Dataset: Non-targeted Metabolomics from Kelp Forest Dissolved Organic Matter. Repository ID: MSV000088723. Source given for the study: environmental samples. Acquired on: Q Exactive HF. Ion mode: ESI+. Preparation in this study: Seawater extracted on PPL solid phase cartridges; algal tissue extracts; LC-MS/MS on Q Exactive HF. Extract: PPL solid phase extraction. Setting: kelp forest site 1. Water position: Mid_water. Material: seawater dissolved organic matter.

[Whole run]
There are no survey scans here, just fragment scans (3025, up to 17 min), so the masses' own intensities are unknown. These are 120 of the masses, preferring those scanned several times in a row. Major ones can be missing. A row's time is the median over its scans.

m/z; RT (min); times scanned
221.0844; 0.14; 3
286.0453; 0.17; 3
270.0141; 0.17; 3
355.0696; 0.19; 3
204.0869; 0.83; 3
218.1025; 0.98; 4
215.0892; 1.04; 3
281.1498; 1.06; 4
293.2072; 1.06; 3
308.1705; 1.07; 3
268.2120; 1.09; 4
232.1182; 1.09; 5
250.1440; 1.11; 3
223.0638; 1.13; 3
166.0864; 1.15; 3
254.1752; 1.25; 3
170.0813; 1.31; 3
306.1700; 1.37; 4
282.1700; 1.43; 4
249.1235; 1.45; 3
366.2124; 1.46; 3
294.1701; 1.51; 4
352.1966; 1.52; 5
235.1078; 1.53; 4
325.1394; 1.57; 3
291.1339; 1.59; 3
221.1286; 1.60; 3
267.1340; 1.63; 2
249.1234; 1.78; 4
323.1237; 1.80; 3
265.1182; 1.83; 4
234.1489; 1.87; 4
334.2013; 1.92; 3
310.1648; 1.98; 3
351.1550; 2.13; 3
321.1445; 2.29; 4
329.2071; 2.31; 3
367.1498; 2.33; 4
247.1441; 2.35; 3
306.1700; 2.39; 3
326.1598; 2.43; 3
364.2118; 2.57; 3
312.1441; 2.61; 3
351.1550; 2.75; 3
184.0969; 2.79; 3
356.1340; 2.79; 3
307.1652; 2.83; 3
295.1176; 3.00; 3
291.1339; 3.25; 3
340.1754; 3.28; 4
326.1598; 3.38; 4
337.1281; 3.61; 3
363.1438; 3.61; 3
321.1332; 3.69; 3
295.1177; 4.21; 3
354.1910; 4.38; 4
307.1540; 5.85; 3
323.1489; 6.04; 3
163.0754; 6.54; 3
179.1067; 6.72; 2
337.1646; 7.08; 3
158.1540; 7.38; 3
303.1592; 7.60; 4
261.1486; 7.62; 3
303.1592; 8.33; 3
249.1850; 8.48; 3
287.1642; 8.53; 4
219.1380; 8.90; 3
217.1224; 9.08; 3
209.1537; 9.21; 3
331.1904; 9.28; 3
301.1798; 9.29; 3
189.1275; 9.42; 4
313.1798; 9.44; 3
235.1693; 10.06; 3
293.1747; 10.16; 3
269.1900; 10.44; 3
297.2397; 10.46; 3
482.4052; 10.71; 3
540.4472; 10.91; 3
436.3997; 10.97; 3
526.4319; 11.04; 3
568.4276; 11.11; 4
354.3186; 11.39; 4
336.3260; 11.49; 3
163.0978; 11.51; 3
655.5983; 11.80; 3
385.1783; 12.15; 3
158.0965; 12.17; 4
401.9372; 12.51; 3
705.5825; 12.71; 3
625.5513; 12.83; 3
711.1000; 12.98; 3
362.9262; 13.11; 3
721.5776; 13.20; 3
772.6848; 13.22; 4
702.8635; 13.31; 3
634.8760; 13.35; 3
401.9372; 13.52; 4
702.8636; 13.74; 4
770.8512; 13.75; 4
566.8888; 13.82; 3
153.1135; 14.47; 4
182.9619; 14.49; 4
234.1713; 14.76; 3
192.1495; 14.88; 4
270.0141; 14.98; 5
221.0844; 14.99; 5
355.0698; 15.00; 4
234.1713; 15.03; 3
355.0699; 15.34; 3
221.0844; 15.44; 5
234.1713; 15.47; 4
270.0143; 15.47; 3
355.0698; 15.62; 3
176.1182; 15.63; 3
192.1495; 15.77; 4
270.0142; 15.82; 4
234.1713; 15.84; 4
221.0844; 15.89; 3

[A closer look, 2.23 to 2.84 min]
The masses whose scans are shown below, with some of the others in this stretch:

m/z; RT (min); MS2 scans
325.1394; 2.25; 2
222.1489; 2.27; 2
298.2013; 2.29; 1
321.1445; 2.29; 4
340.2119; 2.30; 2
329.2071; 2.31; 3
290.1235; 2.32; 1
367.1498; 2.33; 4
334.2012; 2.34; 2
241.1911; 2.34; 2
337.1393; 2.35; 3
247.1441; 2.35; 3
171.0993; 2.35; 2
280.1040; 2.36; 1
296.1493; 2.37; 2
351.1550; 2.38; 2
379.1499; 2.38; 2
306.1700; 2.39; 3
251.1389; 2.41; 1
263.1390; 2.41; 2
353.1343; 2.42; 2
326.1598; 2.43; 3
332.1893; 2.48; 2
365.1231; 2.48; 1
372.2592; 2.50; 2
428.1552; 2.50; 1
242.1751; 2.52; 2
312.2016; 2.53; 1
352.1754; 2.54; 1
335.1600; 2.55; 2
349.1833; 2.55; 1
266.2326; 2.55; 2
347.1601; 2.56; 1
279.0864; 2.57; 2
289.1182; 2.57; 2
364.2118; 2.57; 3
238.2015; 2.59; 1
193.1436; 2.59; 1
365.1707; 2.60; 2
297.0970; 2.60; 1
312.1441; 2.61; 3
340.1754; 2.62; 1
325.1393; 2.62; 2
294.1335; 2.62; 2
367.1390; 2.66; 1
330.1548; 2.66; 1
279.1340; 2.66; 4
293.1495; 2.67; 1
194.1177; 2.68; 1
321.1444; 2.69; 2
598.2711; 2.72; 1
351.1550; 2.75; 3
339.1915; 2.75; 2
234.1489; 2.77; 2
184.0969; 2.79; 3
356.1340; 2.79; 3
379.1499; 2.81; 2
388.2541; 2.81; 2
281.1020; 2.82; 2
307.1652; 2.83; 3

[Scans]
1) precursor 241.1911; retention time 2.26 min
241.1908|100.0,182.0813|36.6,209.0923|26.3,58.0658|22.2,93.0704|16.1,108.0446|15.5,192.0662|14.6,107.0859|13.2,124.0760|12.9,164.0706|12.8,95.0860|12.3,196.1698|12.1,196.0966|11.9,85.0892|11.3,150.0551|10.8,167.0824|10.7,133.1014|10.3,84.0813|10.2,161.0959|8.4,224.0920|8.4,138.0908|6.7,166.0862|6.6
Ion formula probably C13H25N2O2+. This ion alone may not settle the call.
Peak formulas, by exact mass:
58.0658 C3H8N+ loss of C10H17NO2
84.0813 C5H10N+ loss of C8H15NO2
93.0704 C7H9+ loss of C6H16N2O2
95.0860 C7H11+ loss of C6H14N2O2
107.0859 C8H11+ loss of C5H14N2O2
108.0446 C6H6NO+
124.0760 C7H10NO+ loss of C6H15NO
133.1014 C10H13+
138.0908 C8H12NO+ loss of C5H13NO
196.1698 C12H22NO+ loss of CH3NO
241.1908 C13H25N2O2+ (precursor)

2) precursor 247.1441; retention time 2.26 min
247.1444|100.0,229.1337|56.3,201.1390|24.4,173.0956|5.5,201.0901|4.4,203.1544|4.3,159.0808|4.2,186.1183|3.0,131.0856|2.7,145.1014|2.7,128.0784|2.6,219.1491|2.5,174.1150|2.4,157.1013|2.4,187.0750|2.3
Ion formula C14H19N2O2+; adduct and structure open.
Peak formulas, by exact mass:
131.0856 C10H11+ loss of C4H8N2O2
145.1014 C11H13+ loss of C3H6N2O2
157.1013 C12H13+ loss of C2H6N2O2
159.0808 C11H11O+ loss of C3H8N2O
173.0956 C12H13O+ loss of C2H6N2O
187.0750 C12H11O2+ loss of C2H8N2
201.1390 C13H17N2+ loss of CH2O2
203.1544 C13H19N2+ loss of CO2
219.1491 C13H19N2O+ loss of CO
229.1337 C14H17N2O+ loss of H2O
247.1444 C14H19N2O2+ (precursor)

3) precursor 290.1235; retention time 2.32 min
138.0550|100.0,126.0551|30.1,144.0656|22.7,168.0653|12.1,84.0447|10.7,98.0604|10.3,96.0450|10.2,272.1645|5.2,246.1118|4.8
Ion formula C12H20NO7+; adduct and structure open.
Candidates for C12H19NO7 [M+H]+, with the chance of each:
C=C(C)C(=O)OC1OC(CO)C(O)C(O)C1NC(C)=O (0.13)
CC(=O)N(C(=O)C1CC1)C1C(O)OC(CO)C(O)C1O (in silico) (0.04)
C=C(C)C(=O)OCC1OC(O)C(NC(C)=O)C(O)C1O (0.03)
none of these (0.80)
Peak formulas, by exact mass:
84.0447 C4H6NO+
96.0450 C5H6NO+ loss of C7H14O6
98.0604 C5H8NO+ loss of C7H12O6
126.0551 C6H8NO2+ loss of C6H12O5
138.0550 C7H8NO2+ loss of C5H12O5
144.0656 C6H10NO3+ loss of C6H10O4
168.0653 C8H10NO3+ loss of C4H10O4

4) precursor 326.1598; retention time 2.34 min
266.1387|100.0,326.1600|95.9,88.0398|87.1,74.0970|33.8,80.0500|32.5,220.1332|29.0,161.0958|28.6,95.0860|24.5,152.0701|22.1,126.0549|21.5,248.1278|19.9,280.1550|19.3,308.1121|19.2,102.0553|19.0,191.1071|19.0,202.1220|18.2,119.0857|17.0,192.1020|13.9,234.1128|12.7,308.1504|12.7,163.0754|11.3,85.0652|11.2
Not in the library, but it fragments like 3-Pyrrolidineacetic acid, 2-carboxy-4-[(1Z,3E,5R)-5-carboxy-1-methyl-1,3-hexadien-1-yl]-, (2S,3S,4S)- (CC(=CC=CC(C)C(=O)O)C1CNC(C(=O)O)C1CC(=O)O) offset by +14.0157 = +CH2. Ion C16H24NO6+, neutral C16H23NO6. The scaffold is a hypothesis.
Peak formulas, by exact mass:
80.0500 C5H6N+
85.0652 C5H9O+
88.0398 C3H6NO2+
95.0860 C7H11+
102.0553 C4H8NO2+
119.0857 C9H11+
126.0549 C6H8NO2+
152.0701 C8H10NO2+ loss of C8H14O4
161.0958 C11H13O+ loss of C5H11NO5
191.1071 C12H15O2+ loss of C4H9NO4
192.1020 C11H14NO2+ loss of C5H10O4
220.1332 C13H18NO2+ loss of C3H6O4
248.1278 C14H18NO3+ loss of C2H6O3
266.1387 C14H20NO4+ loss of C2H4O2
280.1550 C15H22NO4+ loss of CH2O2
308.1504 C16H22NO5+ loss of H2O
326.1600 C16H24NO6+ (precursor)

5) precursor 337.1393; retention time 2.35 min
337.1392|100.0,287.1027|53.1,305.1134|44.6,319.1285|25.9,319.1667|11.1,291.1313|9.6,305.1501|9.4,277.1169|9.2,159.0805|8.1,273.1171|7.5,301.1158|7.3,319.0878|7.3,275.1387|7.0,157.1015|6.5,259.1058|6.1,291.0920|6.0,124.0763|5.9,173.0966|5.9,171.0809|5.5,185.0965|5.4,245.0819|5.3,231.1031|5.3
Ion formula C16H21N2O6+; adduct and structure open.
Peak formulas, by exact mass:
124.0763 C7H10NO+
157.1015 C12H13+ loss of C4H8N2O6
159.0805 C11H11O+ loss of C5H10N2O5
171.0809 C12H11O+ loss of C4H10N2O5
173.0966 C12H13O+ loss of C4H8N2O5
185.0965 C13H13O+ loss of C3H8N2O5
231.1031 C14H15O3+ loss of C2H6N2O3
245.0819 C14H13O4+ loss of C2H8N2O2
259.1058 C11H17NO6+•
287.1027 C15H15N2O4+
305.1134 C15H17N2O5+ loss of CH4O
337.1392 C16H21N2O6+ (precursor)

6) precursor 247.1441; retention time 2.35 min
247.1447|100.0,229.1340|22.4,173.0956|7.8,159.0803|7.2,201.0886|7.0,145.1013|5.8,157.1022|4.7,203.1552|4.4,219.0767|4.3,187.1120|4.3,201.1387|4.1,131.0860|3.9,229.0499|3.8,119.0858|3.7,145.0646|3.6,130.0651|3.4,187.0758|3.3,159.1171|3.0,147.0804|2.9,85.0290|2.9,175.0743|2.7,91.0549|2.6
Ion formula C14H19N2O2+; adduct and structure open.
Peak formulas, by exact mass:
85.0290 C4H5O2+ loss of C10H14N2
91.0549 C7H7+ loss of C7H12N2O2
119.0858 C9H11+ loss of C5H8N2O2
130.0651 C9H8N+ loss of C5H11NO2
131.0860 C10H11+ loss of C4H8N2O2
145.0646 C10H9O+ loss of C4H10N2O
145.1013 C11H13+ loss of C3H6N2O2
147.0804 C10H11O+ loss of C4H8N2O
157.1022 C12H13+ loss of C2H6N2O2
159.0803 C11H11O+ loss of C3H8N2O
159.1171 C12H15+ loss of C2H4N2O2
173.0956 C12H13O+ loss of C2H6N2O
187.0758 C12H11O2+ loss of C2H8N2
187.1120 C13H15O+ loss of CH4N2O
201.1387 C13H17N2+ loss of CH2O2
203.1552 C13H19N2+ loss of CO2
229.1340 C14H17N2O+ loss of H2O
247.1447 C14H19N2O2+ (precursor)

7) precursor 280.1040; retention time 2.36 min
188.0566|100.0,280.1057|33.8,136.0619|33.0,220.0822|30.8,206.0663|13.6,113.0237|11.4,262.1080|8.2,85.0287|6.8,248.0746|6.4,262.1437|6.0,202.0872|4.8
Ion C11H14N5O4+, likely [M+H]+ of C11H13N5O4; structure open. A better scan would help confirm this.
Peak formulas, by exact mass:
85.0287 C4H5O2+ loss of C7H9N5O2
113.0237 C5H5O3+ loss of C6H9N5O
136.0619 C5H6N5+ loss of C6H8O4
188.0566 C8H6N5O+ loss of C3H8O3
280.1057 C11H14N5O4+ (precursor)

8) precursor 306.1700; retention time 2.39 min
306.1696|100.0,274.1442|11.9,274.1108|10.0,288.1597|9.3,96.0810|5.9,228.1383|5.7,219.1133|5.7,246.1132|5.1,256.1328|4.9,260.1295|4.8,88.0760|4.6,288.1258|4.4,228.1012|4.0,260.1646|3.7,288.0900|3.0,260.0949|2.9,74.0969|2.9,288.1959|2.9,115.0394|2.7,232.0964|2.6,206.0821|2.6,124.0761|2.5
Ion formula C17H24NO4+; adduct and structure open.
Candidates for C17H23NO4 [M+H]+, with the chance of each:
COC1CC=C2CCN3CCCC4(O)COC(=O)C=C4C23C1 (0.13)
COC1CC=C2CCN3CCCC4(CO)OC(=O)C=C4C23C1 (0.11)
none of these (0.76)
Peak formulas, by exact mass:
74.0969 C4H12N+
88.0760 C4H10NO+
96.0810 C6H10N+
115.0394 C5H7O3+ loss of C12H17NO
124.0761 C7H10NO+ loss of C10H14O3
206.0821 C11H12NO3+ loss of C6H12O
228.1383 C15H18NO+ loss of C2H6O3
246.1132 C14H16NO3+ loss of C3H8O
260.1295 C15H18NO3+ loss of C2H6O
260.1646 C16H22NO2+ loss of CH2O2
274.1442 C16H20NO3+ loss of CH4O
288.1597 C17H22NO3+ loss of H2O
306.1696 C17H24NO4+ (precursor)

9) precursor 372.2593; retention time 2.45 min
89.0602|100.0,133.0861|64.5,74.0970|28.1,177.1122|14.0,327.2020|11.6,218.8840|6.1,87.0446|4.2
Ion formula C16H38NO8+; adduct and structure open.
Peak formulas, by exact mass:
87.0446 C4H7O2+
89.0602 C4H9O2+
133.0861 C6H13O3+
177.1122 C8H17O4+
327.2020 C14H31O8+ loss of C2H7N

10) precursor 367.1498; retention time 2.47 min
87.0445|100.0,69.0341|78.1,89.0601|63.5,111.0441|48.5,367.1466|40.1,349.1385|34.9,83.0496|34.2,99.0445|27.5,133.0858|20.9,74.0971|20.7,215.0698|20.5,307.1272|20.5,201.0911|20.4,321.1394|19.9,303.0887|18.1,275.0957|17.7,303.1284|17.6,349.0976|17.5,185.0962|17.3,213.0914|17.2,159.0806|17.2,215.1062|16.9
Ion formula probably C17H23N2O7+.
Peak formulas, by exact mass:
69.0341 C4H5O+
74.0971 C4H12N+
83.0496 C5H7O+
87.0445 C4H7O2+
89.0601 C4H9O2+
99.0445 C5H7O2+
111.0441 C6H7O2+
133.0858 C6H13O3+
159.0806 C11H11O+
185.0962 C13H13O+ loss of C4H10N2O6
201.0911 C13H13O2+ loss of C4H10N2O5
213.0914 C14H13O2+ loss of C3H10N2O5
367.1466 C17H23N2O7+ (precursor)

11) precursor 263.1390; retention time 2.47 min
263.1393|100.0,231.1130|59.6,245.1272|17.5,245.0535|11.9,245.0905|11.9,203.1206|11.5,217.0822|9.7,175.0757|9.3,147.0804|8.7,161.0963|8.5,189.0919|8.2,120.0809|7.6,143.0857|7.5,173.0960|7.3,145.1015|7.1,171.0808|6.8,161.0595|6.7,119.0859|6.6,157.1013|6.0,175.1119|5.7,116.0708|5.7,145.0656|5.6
Ion formula C14H19N2O3+; adduct and structure open.
Peak formulas, by exact mass:
116.0708 C5H10NO2+ loss of C9H9NO
119.0859 C9H11+ loss of C5H8N2O3
120.0809 C8H10N+ loss of C6H9NO3
143.0857 C11H11+ loss of C3H8N2O3
145.0656 C10H9O+ loss of C4H10N2O2
145.1015 C11H13+ loss of C3H6N2O3
147.0804 C10H11O+ loss of C4H8N2O2
157.1013 C12H13+ loss of C2H6N2O3
161.0595 C10H9O2+ loss of C4H10N2O
161.0963 C11H13O+ loss of C3H6N2O2
171.0808 C12H11O+ loss of C2H8N2O2
173.0960 C12H13O+ loss of C2H6N2O2
175.0757 C11H11O2+ loss of C3H8N2O
175.1119 C12H15O+ loss of C2H4N2O2
189.0919 C12H13O2+ loss of C2H6N2O
231.1130 C13H15N2O2+ loss of CH4O
263.1393 C14H19N2O3+ (precursor)

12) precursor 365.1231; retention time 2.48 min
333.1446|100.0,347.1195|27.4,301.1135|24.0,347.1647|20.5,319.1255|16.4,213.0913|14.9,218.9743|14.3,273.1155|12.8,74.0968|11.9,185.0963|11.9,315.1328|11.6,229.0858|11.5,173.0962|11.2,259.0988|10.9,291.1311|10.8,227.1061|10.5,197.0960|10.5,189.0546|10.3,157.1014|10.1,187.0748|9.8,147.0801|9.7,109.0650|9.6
Ion C18H21O8+, likely [M+H]+ of C18H20O8; structure open. Much of the strong signal is not assigned to this ion.

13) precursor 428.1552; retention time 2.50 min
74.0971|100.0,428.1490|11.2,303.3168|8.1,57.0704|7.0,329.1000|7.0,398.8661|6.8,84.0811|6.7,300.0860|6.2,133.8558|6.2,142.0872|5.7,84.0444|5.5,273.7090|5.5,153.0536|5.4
Fragments with one fitting formula: 84.0811 C5H10N+, 84.0444 C4H6NO+, 74.0971 C4H12N+, 57.0704 C4H9+.

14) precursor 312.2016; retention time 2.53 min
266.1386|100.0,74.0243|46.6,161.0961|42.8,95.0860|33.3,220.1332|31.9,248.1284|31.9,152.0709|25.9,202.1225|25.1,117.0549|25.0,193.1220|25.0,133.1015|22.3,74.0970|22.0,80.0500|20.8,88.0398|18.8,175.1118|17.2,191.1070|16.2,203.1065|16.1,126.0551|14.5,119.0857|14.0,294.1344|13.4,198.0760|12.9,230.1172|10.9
Fragments with one fitting formula: 95.0860 C7H11+, 88.0398 C3H6NO2+, 80.0500 C5H6N+, 74.0970 C4H12N+, 74.0243 C2H4NO2+.

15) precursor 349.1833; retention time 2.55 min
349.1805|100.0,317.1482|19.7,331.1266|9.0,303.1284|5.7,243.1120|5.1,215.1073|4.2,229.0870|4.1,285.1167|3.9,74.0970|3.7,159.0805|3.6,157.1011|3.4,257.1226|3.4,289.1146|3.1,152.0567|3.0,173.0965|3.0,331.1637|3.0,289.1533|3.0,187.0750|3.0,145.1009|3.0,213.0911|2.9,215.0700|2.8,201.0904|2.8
Fragments with one fitting formula: 159.0805 C11H11O+, 157.1011 C12H13+, 74.0970 C4H12N+.

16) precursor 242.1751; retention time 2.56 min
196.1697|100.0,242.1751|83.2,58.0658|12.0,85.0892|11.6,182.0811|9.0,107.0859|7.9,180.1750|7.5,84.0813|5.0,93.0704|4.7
Ion C13H24NO3+, likely [M+H]+ of C13H23NO3; structure open.
Peak formulas, by exact mass:
58.0658 C3H8N+ loss of C10H16O3
84.0813 C5H10N+ loss of C8H14O3
93.0704 C7H9+ loss of C6H15NO3
107.0859 C8H11+ loss of C5H13NO3
180.1750 C12H22N+ loss of CH2O3
196.1697 C12H22NO+ loss of CH2O2
242.1751 C13H24NO3+ (precursor)

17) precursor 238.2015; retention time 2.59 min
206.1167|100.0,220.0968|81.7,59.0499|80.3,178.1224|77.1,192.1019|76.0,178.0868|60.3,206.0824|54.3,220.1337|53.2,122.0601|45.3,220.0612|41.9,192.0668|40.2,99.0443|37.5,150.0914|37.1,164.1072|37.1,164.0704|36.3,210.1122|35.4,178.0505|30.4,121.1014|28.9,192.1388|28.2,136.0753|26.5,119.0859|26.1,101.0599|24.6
Unknown.

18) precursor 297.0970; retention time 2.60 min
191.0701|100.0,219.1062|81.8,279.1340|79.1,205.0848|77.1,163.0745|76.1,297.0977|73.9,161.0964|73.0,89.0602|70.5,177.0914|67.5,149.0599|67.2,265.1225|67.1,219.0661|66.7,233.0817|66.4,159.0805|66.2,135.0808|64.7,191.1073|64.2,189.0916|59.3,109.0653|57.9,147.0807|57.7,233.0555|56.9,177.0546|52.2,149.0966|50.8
Ion C14H17O7+, likely [M+H]+ of C14H16O7; structure open. A better scan would help confirm this.
Peak formulas, by exact mass:
89.0602 C4H9O2+
109.0653 C7H9O+ loss of C7H8O6
135.0808 C9H11O+ loss of C5H6O6
147.0807 C10H11O+ loss of C4H6O6
149.0599 C9H9O2+ loss of C5H8O5
149.0966 C10H13O+ loss of C4H4O6
159.0805 C11H11O+ loss of C3H6O6
161.0964 C11H13O+ loss of C3H4O6
177.0546 C10H9O3+ loss of C4H8O4
177.0914 C11H13O2+ loss of C3H4O5
189.0916 C12H13O2+ loss of C2H4O5
191.0701 C11H11O3+ loss of C3H6O4
191.1073 C12H15O2+ loss of C2H2O5
219.0661 C12H11O4+ loss of C2H6O3
233.0817 C13H13O4+ loss of CH2O2 + H2O
297.0977 C14H17O7+ (precursor)

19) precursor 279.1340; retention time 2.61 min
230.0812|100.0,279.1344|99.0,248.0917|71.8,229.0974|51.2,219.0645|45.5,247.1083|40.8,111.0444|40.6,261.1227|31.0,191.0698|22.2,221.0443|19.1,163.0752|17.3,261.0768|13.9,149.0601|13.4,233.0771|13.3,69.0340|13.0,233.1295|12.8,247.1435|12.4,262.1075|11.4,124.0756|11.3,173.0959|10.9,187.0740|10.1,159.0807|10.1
Ion formula probably C14H19N2O4+.
Peak formulas, by exact mass:
69.0340 C4H5O+
111.0444 C6H7O2+ loss of C8H12N2O2
124.0756 C7H10NO+ loss of C7H9NO3
149.0601 C9H9O2+ loss of C5H10N2O2
159.0807 C11H11O+ loss of C3H8N2O3
163.0752 C10H11O2+ loss of C4H8N2O2
173.0959 C12H13O+ loss of C2H6N2O3
191.0698 C11H11O3+ loss of C3H8N2O
229.0974 C13H13N2O2+
230.0812 C13H12NO3+
233.1295 C13H17N2O2+ loss of CH2O2
247.1083 C13H15N2O3+ loss of CH4O
248.0917 C13H14NO4+ loss of CH5N
262.1075 C14H16NO4+ loss of NH3
279.1344 C14H19N2O4+ (precursor)

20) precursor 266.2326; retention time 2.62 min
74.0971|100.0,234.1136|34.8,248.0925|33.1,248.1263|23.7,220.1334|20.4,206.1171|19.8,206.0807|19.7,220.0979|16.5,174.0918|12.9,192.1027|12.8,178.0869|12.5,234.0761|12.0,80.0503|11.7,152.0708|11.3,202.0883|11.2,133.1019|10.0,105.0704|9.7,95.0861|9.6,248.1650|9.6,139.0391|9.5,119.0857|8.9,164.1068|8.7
Fragments with one fitting formula: 74.0971 C4H12N+.

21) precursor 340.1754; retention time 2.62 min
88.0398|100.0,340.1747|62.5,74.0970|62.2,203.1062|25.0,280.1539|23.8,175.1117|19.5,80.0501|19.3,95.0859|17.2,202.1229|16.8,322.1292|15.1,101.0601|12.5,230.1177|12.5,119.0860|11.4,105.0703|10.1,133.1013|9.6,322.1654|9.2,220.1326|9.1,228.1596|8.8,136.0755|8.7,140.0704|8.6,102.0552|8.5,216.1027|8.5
Ion formula C17H26NO6+; adduct and structure open.
Peak formulas, by exact mass:
74.0970 C4H12N+
80.0501 C5H6N+
88.0398 C3H6NO2+
95.0859 C7H11+
101.0601 C5H9O2+
102.0552 C4H8NO2+
105.0703 C8H9+
119.0860 C9H11+
133.1013 C10H13+
136.0755 C8H10NO+
140.0704 C7H10NO2+
175.1117 C12H15O+ loss of C5H11NO5
202.1229 C13H16NO+ loss of C4H10O5
203.1062 C13H15O2+ loss of C4H11NO4
228.1596 C12H22NO3+ loss of C5H4O3
230.1177 C14H16NO2+
322.1654 C17H24NO5+ loss of H2O
340.1747 C17H26NO6+ (precursor)

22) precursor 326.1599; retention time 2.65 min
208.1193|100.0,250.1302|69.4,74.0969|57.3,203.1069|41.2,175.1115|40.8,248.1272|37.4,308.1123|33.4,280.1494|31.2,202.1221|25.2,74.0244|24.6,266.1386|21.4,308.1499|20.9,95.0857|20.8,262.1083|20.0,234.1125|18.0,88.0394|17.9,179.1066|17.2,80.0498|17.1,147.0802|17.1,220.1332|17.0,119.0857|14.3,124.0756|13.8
Ion C16H24NO6+, likely [M+H]+ of C16H23NO6; structure open.
Peak formulas, by exact mass:
74.0244 C2H4NO2+
74.0969 C4H12N+
80.0498 C5H6N+
88.0394 C3H6NO2+
95.0857 C7H11+
119.0857 C9H11+
124.0756 C7H10NO+
147.0802 C10H11O+ loss of C6H13NO5
175.1115 C12H15O+ loss of C4H9NO5
179.1066 C11H15O2+ loss of C5H9NO4
203.1069 C13H15O2+ loss of C3H9NO4
208.1193 C8H18NO5+ loss of C8H6O
220.1332 C13H18NO2+ loss of C3H6O4
234.1125 C13H16NO3+ loss of C3H8O3
250.1302 C10H20NO6+ loss of C6H4
262.1083 C14H16NO4+
266.1386 C14H20NO4+ loss of C2H4O2
308.1499 C16H22NO5+ loss of H2O

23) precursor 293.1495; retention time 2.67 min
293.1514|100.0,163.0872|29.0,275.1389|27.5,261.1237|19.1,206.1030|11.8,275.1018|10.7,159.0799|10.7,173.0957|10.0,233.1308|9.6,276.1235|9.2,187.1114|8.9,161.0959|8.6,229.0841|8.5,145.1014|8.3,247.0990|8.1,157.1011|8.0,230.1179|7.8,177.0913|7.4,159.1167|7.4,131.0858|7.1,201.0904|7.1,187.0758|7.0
Ion formula C15H21N2O4+; adduct and structure open.
Candidates for C15H20N2O4 [M+H]+, with the chance of each:
Bripiodionen, CC(C)C1OC(=C2C(=O)C(CC(N)=O)N=C2O)C=CC1C (0.08)
Epiderstatin, CC1CC(C)C(O)=NC1=CC(=O)CC1CC(=O)N=C(O)C1 (0.08)
none of these (0.84)
Peak formulas, by exact mass:
131.0858 C10H11+ loss of C5H10N2O4
145.1014 C11H13+ loss of C4H8N2O4
157.1011 C12H13+ loss of C3H8N2O4
159.0799 C11H11O+ loss of C4H10N2O3
159.1167 C12H15+ loss of C3H6N2O4
161.0959 C11H13O+ loss of C4H8N2O3
163.0872 C9H11N2O+ loss of C6H10O3
173.0957 C12H13O+ loss of C3H8N2O3
177.0913 C11H13O2+ loss of C4H8N2O2
187.0758 C12H11O2+ loss of C3H10N2O2
187.1114 C13H15O+ loss of C2H6N2O3
230.1179 C14H16NO2+ loss of CH5NO2
261.1237 C14H17N2O3+ loss of CH4O
275.1389 C15H19N2O3+ loss of H2O
276.1235 C15H18NO4+ loss of NH3
293.1514 C15H21N2O4+ (precursor)

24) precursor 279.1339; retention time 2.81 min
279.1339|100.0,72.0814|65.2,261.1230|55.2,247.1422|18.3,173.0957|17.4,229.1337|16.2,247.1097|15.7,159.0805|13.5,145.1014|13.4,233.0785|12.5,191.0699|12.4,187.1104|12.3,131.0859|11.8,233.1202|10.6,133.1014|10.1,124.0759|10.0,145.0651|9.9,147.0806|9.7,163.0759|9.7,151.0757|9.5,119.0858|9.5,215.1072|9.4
Ion formula probably C14H19N2O4+. A better scan would help confirm this.
Peak formulas, by exact mass:
72.0814 C4H10N+
119.0858 C9H11+ loss of C5H8N2O4
124.0759 C7H10NO+ loss of C7H9NO3
131.0859 C10H11+ loss of C4H8N2O4
133.1014 C10H13+ loss of C4H6N2O4
145.0651 C10H9O+ loss of C4H10N2O3
145.1014 C11H13+ loss of C3H6N2O4
147.0806 C10H11O+ loss of C4H8N2O3
151.0757 C9H11O2+ loss of C5H8N2O2
159.0805 C11H11O+ loss of C3H8N2O3
163.0759 C10H11O2+ loss of C4H8N2O2
173.0957 C12H13O+ loss of C2H6N2O3
191.0699 C11H11O3+ loss of C3H8N2O
279.1339 C14H19N2O4+ (precursor)

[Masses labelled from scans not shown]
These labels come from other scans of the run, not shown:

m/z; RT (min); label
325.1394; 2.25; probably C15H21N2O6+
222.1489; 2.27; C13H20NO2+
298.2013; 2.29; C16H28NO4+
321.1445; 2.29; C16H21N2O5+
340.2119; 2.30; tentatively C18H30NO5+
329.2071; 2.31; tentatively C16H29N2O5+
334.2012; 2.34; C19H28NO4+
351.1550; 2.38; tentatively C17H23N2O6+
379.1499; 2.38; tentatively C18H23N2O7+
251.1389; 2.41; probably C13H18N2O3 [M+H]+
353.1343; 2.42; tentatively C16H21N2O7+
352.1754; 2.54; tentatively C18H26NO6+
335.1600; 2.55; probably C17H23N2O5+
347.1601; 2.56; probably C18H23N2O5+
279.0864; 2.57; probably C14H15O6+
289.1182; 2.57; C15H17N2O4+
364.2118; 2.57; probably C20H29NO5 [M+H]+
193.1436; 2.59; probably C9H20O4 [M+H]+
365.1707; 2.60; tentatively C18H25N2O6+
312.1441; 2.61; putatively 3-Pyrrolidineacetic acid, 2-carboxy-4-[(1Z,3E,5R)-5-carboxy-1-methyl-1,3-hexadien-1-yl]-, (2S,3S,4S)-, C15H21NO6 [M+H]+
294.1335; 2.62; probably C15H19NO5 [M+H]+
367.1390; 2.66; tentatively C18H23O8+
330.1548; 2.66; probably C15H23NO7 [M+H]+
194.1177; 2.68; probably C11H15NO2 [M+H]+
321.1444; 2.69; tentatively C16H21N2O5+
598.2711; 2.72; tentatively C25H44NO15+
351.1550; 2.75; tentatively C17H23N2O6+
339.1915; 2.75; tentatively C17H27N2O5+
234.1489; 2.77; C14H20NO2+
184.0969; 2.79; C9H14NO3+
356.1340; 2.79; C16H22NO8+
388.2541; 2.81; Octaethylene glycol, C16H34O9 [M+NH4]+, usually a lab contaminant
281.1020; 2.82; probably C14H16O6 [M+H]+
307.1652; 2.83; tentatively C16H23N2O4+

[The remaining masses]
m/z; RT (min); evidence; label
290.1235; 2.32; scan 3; C12H20NO7+
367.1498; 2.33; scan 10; tentatively C17H23N2O7+
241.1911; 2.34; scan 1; tentatively C13H25N2O2+
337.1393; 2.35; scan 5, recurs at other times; C16H21N2O6+ (perhaps background, or a peak's tail)
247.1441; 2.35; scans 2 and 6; C14H19N2O2+
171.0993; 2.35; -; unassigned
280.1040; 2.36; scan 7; probably C11H13N5O4 [M+H]+
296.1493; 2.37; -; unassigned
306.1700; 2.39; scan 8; C17H24NO4+
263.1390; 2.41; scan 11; C14H19N2O3+
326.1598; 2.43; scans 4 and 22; probably C16H23NO6 [M+H]+
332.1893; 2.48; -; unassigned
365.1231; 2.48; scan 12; probably C18H20O8 [M+H]+ (the spectrum may be mixed)
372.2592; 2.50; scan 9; C16H38NO8+, in a PEG-type series, so probably a contaminant
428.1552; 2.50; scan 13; unassigned
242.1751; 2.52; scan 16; probably C13H23NO3 [M+H]+
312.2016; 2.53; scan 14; unassigned
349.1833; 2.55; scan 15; unassigned
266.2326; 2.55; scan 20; unassigned
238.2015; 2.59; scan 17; unassigned
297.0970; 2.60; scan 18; probably C14H16O7 [M+H]+
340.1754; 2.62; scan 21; C17H26NO6+
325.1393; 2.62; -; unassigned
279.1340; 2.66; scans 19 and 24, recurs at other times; tentatively C14H19N2O4+ (perhaps background, or a peak's tail)
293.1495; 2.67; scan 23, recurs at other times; C15H21N2O4+ (perhaps background, or a peak's tail)
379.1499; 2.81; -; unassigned